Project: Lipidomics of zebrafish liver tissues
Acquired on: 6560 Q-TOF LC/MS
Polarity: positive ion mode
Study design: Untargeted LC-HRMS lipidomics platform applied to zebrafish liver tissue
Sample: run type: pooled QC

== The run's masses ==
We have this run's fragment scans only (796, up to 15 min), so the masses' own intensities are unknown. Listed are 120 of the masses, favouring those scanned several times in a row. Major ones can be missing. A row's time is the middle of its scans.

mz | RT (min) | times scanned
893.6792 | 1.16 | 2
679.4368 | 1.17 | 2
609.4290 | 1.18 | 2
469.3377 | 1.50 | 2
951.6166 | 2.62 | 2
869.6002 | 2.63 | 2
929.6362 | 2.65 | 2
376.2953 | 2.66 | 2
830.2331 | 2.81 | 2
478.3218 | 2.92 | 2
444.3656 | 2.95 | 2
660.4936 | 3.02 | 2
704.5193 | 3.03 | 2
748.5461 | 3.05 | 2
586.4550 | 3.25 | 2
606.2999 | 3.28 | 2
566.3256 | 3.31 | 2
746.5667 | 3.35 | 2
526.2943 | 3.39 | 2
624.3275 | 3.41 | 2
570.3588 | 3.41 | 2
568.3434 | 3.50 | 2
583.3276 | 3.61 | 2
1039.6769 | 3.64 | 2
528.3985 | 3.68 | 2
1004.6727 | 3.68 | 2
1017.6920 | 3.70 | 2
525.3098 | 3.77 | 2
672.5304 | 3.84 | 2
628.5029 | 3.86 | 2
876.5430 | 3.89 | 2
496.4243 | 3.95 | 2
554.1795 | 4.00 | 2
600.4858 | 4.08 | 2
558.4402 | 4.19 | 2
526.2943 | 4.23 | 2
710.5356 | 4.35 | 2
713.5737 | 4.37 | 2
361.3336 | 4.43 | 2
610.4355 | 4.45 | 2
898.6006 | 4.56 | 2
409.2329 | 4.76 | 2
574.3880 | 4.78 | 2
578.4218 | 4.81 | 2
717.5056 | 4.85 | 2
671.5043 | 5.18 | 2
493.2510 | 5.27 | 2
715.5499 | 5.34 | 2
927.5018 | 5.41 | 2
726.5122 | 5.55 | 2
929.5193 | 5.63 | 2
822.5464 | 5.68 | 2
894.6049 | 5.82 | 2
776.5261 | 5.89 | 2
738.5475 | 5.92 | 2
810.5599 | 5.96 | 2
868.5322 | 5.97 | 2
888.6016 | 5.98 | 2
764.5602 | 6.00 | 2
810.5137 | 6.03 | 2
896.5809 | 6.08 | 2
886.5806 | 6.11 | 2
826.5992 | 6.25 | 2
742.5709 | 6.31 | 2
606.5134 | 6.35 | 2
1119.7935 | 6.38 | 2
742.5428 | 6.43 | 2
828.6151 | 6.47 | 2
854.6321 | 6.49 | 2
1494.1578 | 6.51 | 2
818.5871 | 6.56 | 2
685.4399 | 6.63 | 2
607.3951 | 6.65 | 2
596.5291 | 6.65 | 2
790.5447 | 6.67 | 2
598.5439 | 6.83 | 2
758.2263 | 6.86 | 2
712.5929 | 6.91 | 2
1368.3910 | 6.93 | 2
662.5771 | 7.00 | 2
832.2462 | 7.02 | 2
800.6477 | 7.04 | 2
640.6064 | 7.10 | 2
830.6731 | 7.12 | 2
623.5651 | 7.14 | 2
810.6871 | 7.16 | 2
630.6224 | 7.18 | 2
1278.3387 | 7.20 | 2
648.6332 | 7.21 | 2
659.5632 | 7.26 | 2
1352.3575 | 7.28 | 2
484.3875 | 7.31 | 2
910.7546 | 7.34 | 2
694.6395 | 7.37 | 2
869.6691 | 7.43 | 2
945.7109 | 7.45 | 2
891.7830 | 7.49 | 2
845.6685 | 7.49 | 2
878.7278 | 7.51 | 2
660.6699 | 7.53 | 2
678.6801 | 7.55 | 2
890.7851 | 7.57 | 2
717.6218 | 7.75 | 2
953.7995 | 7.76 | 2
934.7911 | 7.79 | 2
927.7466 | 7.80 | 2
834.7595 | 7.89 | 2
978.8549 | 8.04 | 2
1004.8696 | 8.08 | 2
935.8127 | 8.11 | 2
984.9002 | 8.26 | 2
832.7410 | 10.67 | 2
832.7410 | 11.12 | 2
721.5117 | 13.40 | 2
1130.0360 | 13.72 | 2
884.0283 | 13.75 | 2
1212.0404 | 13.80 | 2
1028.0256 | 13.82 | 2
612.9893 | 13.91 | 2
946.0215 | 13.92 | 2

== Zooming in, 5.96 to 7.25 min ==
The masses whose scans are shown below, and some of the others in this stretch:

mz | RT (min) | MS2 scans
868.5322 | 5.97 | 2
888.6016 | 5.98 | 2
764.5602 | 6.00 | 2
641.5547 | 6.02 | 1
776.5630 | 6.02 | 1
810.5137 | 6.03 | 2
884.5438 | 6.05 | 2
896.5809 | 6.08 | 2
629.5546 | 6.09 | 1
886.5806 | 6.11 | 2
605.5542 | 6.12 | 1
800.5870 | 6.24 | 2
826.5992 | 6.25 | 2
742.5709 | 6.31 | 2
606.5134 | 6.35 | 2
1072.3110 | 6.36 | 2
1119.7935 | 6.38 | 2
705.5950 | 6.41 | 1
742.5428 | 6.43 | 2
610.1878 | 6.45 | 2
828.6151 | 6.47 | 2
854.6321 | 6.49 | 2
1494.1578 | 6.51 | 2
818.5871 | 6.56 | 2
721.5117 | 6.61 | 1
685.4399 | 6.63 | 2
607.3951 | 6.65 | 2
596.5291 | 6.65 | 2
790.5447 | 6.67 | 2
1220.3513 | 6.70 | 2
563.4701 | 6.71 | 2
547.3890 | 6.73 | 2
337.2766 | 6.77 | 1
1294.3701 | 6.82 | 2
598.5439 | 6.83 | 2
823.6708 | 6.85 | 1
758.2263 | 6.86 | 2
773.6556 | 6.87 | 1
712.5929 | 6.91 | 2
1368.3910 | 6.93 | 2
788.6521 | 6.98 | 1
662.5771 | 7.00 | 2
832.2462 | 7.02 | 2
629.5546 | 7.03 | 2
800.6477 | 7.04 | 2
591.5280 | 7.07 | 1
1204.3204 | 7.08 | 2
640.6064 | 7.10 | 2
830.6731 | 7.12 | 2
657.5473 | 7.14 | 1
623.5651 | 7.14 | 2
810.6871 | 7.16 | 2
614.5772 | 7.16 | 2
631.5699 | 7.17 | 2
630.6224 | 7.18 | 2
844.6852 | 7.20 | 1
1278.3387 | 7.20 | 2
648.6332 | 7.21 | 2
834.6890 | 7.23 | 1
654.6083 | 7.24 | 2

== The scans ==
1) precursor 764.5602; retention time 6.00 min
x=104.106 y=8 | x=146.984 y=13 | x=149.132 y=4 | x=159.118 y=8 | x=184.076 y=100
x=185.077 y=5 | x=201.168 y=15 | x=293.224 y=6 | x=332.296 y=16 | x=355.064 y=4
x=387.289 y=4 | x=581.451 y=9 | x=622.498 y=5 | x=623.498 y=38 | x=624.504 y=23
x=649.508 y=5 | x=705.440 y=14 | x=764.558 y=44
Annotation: Best ion formula, uncertain: C44H79NO7P+. This scan alone may not settle the call.
Assigned peaks: 104.106 = C5H14NO+; 146.984 = C4H4O4P+; 184.076 = C12H10NO+; 293.224 = C15H34O3P+; 332.296 = C22H38NO+; 581.451 = C31H66O7P+ (loss of C13H13N); 622.498 = C37H69NO4P+ (loss of C7H10O3); 764.558 = C44H79NO7P+ (precursor)

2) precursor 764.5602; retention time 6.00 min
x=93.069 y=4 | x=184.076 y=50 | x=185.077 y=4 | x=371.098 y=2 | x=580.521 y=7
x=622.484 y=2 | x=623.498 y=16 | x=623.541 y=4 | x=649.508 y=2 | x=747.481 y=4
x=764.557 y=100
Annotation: Best ion formula, uncertain: C44H79NO7P+. This scan alone may not settle the call.
Assigned peaks: 93.069 = C7H9+; 184.076 = C12H10NO+; 622.484 = C33H69NO7P+ (loss of C11H10); 623.541 = C42H71O3+ (loss of C2H8NO4P); 764.557 = C44H79NO7P+ (precursor)

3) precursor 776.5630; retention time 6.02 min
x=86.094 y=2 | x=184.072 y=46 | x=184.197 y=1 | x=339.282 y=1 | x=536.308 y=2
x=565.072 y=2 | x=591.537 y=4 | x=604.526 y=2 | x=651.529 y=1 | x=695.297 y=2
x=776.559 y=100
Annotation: Best ion formula, uncertain: C45H79NO7P+. This scan alone may not settle the call.
Assigned peaks: 184.072 = C5H15NO4P+; 776.559 = C45H79NO7P+ (precursor)

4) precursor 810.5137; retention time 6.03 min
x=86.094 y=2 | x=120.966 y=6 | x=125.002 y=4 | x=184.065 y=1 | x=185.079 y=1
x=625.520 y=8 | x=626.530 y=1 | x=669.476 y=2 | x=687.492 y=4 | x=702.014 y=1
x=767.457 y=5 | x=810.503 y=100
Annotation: Best ion formula, uncertain: C45H74NNaO8P+.
Assigned peaks: 185.079 = C7H14NaO4+; 767.457 = C43H69NaO8P+ (loss of C2H5N); 810.503 = C45H74NNaO8P+ (precursor)

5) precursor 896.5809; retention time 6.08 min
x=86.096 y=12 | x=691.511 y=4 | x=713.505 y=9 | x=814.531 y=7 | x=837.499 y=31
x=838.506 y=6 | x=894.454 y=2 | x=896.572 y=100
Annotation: Probably PC 42:8;O, C50H84NO9P, as [M+Na]+.
Assigned peaks: 86.096 = C5H12N+; 814.531 = C45H78NNaO8P+ (loss of C5H6O); 837.499 = C47H75NaO9P+ (loss of C3H9N); 838.506 = C47H76NaO9P+•; 896.572 = C50H84NNaO9P+ (precursor)

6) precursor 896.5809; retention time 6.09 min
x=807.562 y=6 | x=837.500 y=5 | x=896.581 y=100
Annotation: Probably PC 42:8;O, C50H84NO9P, as [M+Na]+. This scan alone may not settle the call.
Assigned peaks: 807.562 = C48H81NaO6P+ (loss of C2H3NO3); 837.500 = C47H75NaO9P+ (loss of C3H9N); 896.581 = C50H84NNaO9P+ (precursor)

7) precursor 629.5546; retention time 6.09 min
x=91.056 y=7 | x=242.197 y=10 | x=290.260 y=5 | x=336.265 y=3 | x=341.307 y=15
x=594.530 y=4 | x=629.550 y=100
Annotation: Best ion formula, uncertain: C41H73O4+. This scan alone may not settle the call.

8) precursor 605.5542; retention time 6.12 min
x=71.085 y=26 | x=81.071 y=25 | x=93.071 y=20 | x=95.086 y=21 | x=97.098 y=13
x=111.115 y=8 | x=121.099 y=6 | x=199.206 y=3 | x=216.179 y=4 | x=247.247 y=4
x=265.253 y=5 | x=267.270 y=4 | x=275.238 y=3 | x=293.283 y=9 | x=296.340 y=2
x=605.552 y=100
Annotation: Best ion formula, uncertain: C39H73O4+. Class: Glycerolipids.
Assigned peaks: 71.085 = C5H11+; 81.071 = C6H9+; 95.086 = C7H11+; 199.206 = C13H27O+; 265.253 = C18H33O+; 267.270 = C18H35O+; 275.238 = C19H31O+; 293.283 = C20H37O+; 605.552 = C39H73O4+ (precursor)

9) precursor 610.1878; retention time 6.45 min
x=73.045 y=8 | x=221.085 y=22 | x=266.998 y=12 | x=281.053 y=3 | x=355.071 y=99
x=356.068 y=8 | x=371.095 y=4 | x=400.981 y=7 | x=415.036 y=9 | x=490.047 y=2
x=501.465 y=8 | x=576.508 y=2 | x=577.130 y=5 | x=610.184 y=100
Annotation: Likely siloxane background ion.

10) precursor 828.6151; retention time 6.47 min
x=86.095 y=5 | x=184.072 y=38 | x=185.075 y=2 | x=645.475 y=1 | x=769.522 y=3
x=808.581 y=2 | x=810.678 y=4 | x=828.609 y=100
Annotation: C46H87NO9P+; most likely C46H86NO9P as [M+H]+. No structure assigned. This scan alone may not settle the call.
Assigned peaks: 86.095 = C5H12N+; 184.072 = C5H15NO4P+; 828.609 = C46H87NO9P+ (precursor)

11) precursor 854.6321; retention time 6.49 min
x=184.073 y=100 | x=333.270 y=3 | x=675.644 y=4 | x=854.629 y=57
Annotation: C48H89NO9P+; most likely C48H88NO9P as [M+H]+. No structure assigned.
Assigned peaks: 184.073 = C5H15NO4P+; 854.629 = C48H89NO9P+ (precursor)

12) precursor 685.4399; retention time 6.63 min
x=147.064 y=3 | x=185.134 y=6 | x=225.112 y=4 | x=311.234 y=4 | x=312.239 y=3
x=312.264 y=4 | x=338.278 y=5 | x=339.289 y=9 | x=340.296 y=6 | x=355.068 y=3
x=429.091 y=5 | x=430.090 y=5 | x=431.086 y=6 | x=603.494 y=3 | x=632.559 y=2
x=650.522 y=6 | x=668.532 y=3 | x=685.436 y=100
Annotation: Best ion formula, uncertain: C42H63NaO4P+. Another ion of the same compound would help confirm this.

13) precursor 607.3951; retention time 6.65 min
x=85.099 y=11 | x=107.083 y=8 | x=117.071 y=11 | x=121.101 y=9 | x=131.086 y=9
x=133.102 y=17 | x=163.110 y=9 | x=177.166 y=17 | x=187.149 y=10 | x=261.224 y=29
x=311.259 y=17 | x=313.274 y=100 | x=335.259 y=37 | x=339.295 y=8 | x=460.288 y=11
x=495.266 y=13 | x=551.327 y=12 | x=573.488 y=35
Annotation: Mass differences fit C4H8 to 551.327. Small ions: 133.102 C10H13+, 131.086 C10H11+, 121.101 C9H13+.

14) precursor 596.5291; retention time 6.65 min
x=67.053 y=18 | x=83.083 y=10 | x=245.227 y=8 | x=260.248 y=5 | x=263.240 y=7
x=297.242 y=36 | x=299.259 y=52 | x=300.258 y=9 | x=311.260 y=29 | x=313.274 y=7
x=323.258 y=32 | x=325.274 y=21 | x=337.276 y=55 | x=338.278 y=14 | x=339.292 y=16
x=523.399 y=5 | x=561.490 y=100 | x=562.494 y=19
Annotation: Ion formula C36H70NO5+; adduct and structure open. Class: Glycerolipids. This scan alone may not settle the call.
Assigned peaks: 245.227 = C18H29+; 297.242 = C18H33O3+; 299.259 = C18H35O3+; 311.260 = C22H33N+•; 313.274 = C19H37O3+; 323.258 = C20H35O3+; 325.274 = C20H37O3+; 337.276 = C21H37O3+; 561.490 = C36H65O4+ (loss of H2O + NH3)

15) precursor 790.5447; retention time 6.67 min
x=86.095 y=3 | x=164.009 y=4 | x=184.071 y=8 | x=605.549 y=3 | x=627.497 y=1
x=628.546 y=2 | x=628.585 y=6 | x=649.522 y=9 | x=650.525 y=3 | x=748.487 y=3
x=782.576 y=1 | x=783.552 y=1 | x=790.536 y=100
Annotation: Best ion formula, uncertain: C45H77NO8P+. This scan alone may not settle the call.
Assigned peaks: 86.095 = C5H12N+; 605.549 = C39H73O4+ (loss of C6H4NO4P); 649.522 = C43H69O4+ (loss of C2H8NO4P); 748.487 = C42H71NO8P+ (loss of C3H6); 790.536 = C45H77NO8P+ (precursor)

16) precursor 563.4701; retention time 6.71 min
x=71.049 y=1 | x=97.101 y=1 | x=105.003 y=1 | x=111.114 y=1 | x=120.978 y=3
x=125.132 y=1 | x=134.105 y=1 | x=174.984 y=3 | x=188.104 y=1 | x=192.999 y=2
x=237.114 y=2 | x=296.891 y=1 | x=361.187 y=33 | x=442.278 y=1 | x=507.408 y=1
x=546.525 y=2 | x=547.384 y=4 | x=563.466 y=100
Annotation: Ion formula C33H64NaO5+; adduct and structure open. Another ion of the same compound would help confirm this.

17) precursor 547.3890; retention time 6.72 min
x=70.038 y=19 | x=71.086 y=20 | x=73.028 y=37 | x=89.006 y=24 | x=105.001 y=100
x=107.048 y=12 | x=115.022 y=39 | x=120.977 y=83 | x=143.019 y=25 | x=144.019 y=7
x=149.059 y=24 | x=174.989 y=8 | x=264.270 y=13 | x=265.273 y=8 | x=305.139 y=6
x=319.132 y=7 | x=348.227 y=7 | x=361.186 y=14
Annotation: Best ion formula, uncertain: C30H59O4S2+.
Assigned peaks: 71.086 = C5H11+; 73.028 = C3H5O2+; 89.006 = C3H5OS+; 105.001 = C3H5O2S+; 115.022 = C5H7OS+; 120.977 = C3H5OS2+; 149.059 = C9H9O2+; 174.989 = C6H7O2S2+; 361.186 = C18H33O3S2+ (loss of C12H26O)
Structure candidates for C30H58O4S2 [M+H]+, most likely first: 0.35 CCCCCCCCCCCCOC(=O)CCSSCCC(=O)OCCCCCCCCCCCC; 0.04 CCCCCCCCCCCCC(CCCCCCCCCCCC)(CSSCCC(=O)O)C(=O)O; 0.61 not listed

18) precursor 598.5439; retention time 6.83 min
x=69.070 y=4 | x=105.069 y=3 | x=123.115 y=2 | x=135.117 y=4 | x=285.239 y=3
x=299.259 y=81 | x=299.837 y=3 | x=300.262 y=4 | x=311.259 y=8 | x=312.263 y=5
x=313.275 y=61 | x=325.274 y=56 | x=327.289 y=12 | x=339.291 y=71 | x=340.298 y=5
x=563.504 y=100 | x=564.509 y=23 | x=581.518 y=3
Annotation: diacylglycerol; DG 33:1; C36H68O5; [M+NH4]+.
Assigned peaks: 135.117 = C10H15+; 299.259 = C18H35O3+; 311.259 = C19H35O3+; 313.275 = C19H37O3+; 325.274 = C20H37O3+; 327.289 = C20H39O3+; 339.291 = C21H39O3+; 563.504 = C36H67O4+ (loss of H2O + NH3)

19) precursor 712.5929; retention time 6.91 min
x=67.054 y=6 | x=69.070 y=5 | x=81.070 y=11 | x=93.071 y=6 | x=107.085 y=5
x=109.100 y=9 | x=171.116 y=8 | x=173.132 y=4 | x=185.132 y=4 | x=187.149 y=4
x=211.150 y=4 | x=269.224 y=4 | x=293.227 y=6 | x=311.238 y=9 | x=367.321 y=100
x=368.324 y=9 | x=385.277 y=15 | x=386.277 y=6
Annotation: C45H78NO5+; most likely C45H74O5 as [M+NH4]+. No structure assigned. Class: Glycerolipids.
Assigned peaks: 67.054 = C5H7+; 69.070 = C5H9+; 81.070 = C6H9+; 93.071 = C7H9+; 107.085 = C8H11+; 109.100 = C8H13+; 171.116 = C13H15+; 173.132 = C13H17+; 187.149 = C14H19+; 293.227 = C22H29+; 311.238 = C22H31O+; 367.321 = C23H43O3+; 385.277 = C28H35N+•

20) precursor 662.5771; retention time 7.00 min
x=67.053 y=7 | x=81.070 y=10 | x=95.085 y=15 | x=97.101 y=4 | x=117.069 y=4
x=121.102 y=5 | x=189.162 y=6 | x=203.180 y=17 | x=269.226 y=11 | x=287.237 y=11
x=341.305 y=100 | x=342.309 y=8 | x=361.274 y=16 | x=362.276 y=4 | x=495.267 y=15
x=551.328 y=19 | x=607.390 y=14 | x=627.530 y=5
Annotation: [M+NH4]+ of DG 18:0_20:4, C41H72O5 (rule-based lipid annotation).
Assigned peaks: 67.053 = C5H7+; 81.070 = C6H9+; 95.085 = C7H11+; 97.101 = C7H13+; 117.069 = C9H9+; 121.102 = C9H13+; 189.162 = C14H21+; 203.180 = C15H23+; 269.226 = C20H29+; 287.237 = C20H31O+; 341.305 = C21H41O3+; 361.274 = C23H37O3+; 627.530 = C41H71O4+ (loss of H2O + NH3)

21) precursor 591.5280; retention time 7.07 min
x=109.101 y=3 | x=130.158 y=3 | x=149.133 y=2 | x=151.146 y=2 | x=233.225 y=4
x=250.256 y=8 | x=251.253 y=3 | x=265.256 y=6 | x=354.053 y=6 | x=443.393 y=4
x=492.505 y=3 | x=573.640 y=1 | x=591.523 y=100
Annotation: Small ions: 149.133 C11H17+, 130.158 C8H20N+, 109.101 C8H13+.

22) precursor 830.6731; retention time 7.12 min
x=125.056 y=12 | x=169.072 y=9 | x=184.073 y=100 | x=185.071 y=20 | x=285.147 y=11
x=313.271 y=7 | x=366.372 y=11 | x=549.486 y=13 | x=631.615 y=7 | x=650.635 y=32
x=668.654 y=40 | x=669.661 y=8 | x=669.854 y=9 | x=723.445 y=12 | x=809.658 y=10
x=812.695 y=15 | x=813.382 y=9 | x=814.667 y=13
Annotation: phosphatidylcholine; PC 39:1; C47H92NO8P; [M+H]+.
Assigned peaks: 184.073 = C5H15NO4P+; 366.372 = C24H48NO+; 549.486 = C35H65O4+; 668.654 = C42H86NO4+ (loss of C5H7O4P)

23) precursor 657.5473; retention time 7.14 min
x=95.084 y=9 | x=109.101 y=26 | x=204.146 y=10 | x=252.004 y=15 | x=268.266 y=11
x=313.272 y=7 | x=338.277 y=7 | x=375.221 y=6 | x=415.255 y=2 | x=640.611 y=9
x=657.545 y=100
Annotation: Ion formula C40H74NaO5+; adduct and structure open. Another ion of the same compound would help confirm this.

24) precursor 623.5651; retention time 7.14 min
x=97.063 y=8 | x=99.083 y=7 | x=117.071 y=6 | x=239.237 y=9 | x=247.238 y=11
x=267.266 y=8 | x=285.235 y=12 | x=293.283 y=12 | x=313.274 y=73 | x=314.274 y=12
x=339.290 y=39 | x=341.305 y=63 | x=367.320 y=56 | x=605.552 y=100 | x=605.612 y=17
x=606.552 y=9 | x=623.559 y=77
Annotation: C39H75O5+; most likely C39H74O5 as [M+H]+. No structure assigned. Class: Glycerolipids.
Assigned peaks: 239.237 = C16H31O+; 293.283 = C20H37O+; 313.274 = C19H37O3+; 339.290 = C21H39O3+; 341.305 = C21H41O3+; 367.320 = C23H43O3+; 605.552 = C39H73O4+ (loss of H2O); 623.559 = C39H75O5+ (precursor)

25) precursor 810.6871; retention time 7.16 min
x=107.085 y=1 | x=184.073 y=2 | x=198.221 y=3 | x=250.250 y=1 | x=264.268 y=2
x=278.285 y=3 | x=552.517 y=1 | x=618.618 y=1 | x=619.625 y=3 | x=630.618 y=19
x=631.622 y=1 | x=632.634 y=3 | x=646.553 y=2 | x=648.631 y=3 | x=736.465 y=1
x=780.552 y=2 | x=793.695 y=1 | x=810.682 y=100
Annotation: [M+H]+ of HexCer 42:2;O2, C48H91NO8.
Assigned peaks: 107.085 = C8H11+; 198.221 = C13H28N+; 264.268 = C18H34N+; 278.285 = C19H36N+; 618.618 = C41H80NO2+ (loss of C7H12O6); 630.618 = C42H80NO2+ (loss of C6H12O6); 632.634 = C42H82NO2+ (loss of C6H10O6); 646.553 = C41H74O5+•; 648.631 = C42H82NO3+ (loss of C6H10O5); 810.682 = C48H92NO8+ (precursor)

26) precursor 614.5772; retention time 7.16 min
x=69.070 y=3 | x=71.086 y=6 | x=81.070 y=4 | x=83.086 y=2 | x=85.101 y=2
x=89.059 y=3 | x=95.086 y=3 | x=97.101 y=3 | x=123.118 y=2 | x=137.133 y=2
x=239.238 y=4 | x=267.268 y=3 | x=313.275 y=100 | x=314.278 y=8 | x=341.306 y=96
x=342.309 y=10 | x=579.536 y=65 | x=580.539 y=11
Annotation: Lipid: DG 16:0_18:0 (C37H72O5, [M+NH4]+).
Assigned peaks: 71.086 = C5H11+; 81.070 = C6H9+; 313.275 = C19H37O3+; 341.306 = C21H41O3+; 579.536 = C37H71O4+ (loss of H2O + NH3)

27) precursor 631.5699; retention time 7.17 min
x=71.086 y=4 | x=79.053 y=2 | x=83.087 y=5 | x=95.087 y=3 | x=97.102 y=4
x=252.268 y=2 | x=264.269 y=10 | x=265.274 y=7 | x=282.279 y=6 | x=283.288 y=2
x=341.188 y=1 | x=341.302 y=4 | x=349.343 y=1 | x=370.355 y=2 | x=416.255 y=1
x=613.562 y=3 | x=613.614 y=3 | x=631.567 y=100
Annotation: Small ions: 97.102 C7H13+, 71.086 C5H11+.

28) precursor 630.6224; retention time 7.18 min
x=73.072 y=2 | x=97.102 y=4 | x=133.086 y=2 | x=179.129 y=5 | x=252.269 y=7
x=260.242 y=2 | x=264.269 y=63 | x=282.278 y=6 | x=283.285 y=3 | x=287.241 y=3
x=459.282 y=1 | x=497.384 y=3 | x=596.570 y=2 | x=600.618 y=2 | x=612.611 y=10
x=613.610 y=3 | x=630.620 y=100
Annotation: Ion formula C42H80NO2+; adduct and structure open. Another ion of the same compound would help confirm this.
Assigned peaks: 97.102 = C7H13+; 252.269 = C17H34N+; 264.269 = C18H34N+; 282.278 = C18H36NO+; 630.620 = C42H80NO2+ (precursor)

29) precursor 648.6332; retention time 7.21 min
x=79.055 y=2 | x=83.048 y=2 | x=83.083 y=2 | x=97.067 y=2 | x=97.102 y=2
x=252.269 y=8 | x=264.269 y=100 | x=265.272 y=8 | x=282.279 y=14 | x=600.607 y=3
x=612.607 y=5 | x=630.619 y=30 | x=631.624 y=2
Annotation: The fragments point to ceramide: Cer 18:1;O2/24:1, C42H81NO3, [M+H]+.
Assigned peaks: 252.269 = C17H34N+; 264.269 = C18H34N+; 282.279 = C18H36NO+; 612.607 = C42H78NO+ (loss of 2 H2O); 630.619 = C42H80NO2+ (loss of H2O)

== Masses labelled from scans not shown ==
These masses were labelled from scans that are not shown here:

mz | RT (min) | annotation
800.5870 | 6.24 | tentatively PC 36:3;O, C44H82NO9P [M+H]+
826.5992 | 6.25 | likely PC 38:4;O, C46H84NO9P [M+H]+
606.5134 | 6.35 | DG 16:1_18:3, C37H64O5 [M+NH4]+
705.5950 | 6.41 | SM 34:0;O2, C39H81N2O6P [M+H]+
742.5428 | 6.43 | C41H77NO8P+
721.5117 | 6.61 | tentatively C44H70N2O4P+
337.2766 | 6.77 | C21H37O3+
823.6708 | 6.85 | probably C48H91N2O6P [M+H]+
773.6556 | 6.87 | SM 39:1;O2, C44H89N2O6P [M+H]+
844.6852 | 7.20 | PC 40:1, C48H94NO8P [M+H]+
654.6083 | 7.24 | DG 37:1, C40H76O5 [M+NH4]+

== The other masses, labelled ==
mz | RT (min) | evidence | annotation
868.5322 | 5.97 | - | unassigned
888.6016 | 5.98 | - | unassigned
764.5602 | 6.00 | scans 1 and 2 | tentatively C44H79NO7P+
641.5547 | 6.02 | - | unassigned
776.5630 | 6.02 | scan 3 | tentatively C45H79NO7P+
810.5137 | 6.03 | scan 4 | tentatively C45H74NNaO8P+
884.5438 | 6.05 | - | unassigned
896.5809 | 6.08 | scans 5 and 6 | likely PC 42:8;O, C50H84NO9P [M+Na]+
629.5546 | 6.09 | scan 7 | tentatively C41H73O4+
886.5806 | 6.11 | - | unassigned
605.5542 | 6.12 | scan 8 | tentatively C39H73O4+
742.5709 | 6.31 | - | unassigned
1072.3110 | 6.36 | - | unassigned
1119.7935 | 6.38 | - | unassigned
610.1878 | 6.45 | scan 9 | probably a siloxane background ion
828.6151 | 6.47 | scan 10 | probably C46H86NO9P [M+H]+
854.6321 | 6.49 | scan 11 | probably C48H88NO9P [M+H]+
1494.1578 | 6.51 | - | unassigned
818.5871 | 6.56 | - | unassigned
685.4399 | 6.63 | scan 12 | tentatively C42H63NaO4P+
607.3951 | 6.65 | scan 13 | unassigned
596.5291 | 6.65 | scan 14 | probably C36H70NO5+
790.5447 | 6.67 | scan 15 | tentatively C45H77NO8P+
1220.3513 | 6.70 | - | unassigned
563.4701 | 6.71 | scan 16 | probably C33H64NaO5+
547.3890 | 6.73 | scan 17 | tentatively C30H59O4S2+
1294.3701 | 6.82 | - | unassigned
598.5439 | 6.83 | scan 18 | DG 33:1, C36H68O5 [M+NH4]+
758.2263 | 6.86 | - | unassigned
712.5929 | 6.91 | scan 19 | probably C45H74O5 [M+NH4]+
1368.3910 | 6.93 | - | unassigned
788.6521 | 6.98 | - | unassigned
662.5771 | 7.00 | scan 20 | DG 18:0_20:4, C41H72O5 [M+NH4]+
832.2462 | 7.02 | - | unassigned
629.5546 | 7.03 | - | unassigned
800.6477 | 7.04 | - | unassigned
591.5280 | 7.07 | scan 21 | unassigned
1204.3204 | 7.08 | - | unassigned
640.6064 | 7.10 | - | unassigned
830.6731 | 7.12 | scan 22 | PC 39:1, C47H92NO8P [M+H]+
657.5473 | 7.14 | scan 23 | probably C40H74NaO5+
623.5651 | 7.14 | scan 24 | probably C39H74O5 [M+H]+
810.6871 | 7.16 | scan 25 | HexCer 42:2;O2, C48H91NO8 [M+H]+
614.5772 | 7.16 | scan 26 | DG 16:0_18:0, C37H72O5 [M+NH4]+
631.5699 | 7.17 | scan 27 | unassigned
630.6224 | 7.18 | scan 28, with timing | probably [M+H-H2O]+ of the molecule that gives 648.6332 (Cer 18:1;O2/24:1)
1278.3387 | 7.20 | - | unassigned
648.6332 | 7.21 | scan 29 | Cer 18:1;O2/24:1, C42H81NO3 [M+H]+
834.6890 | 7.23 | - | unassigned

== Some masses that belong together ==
- At 7.21 min, 2 masses probably come from one molecule, Cer 18:1;O2/24:1 (C42H81NO3): 648.6332 [M+H]+ and 630.6224 [M+H-H2O]+.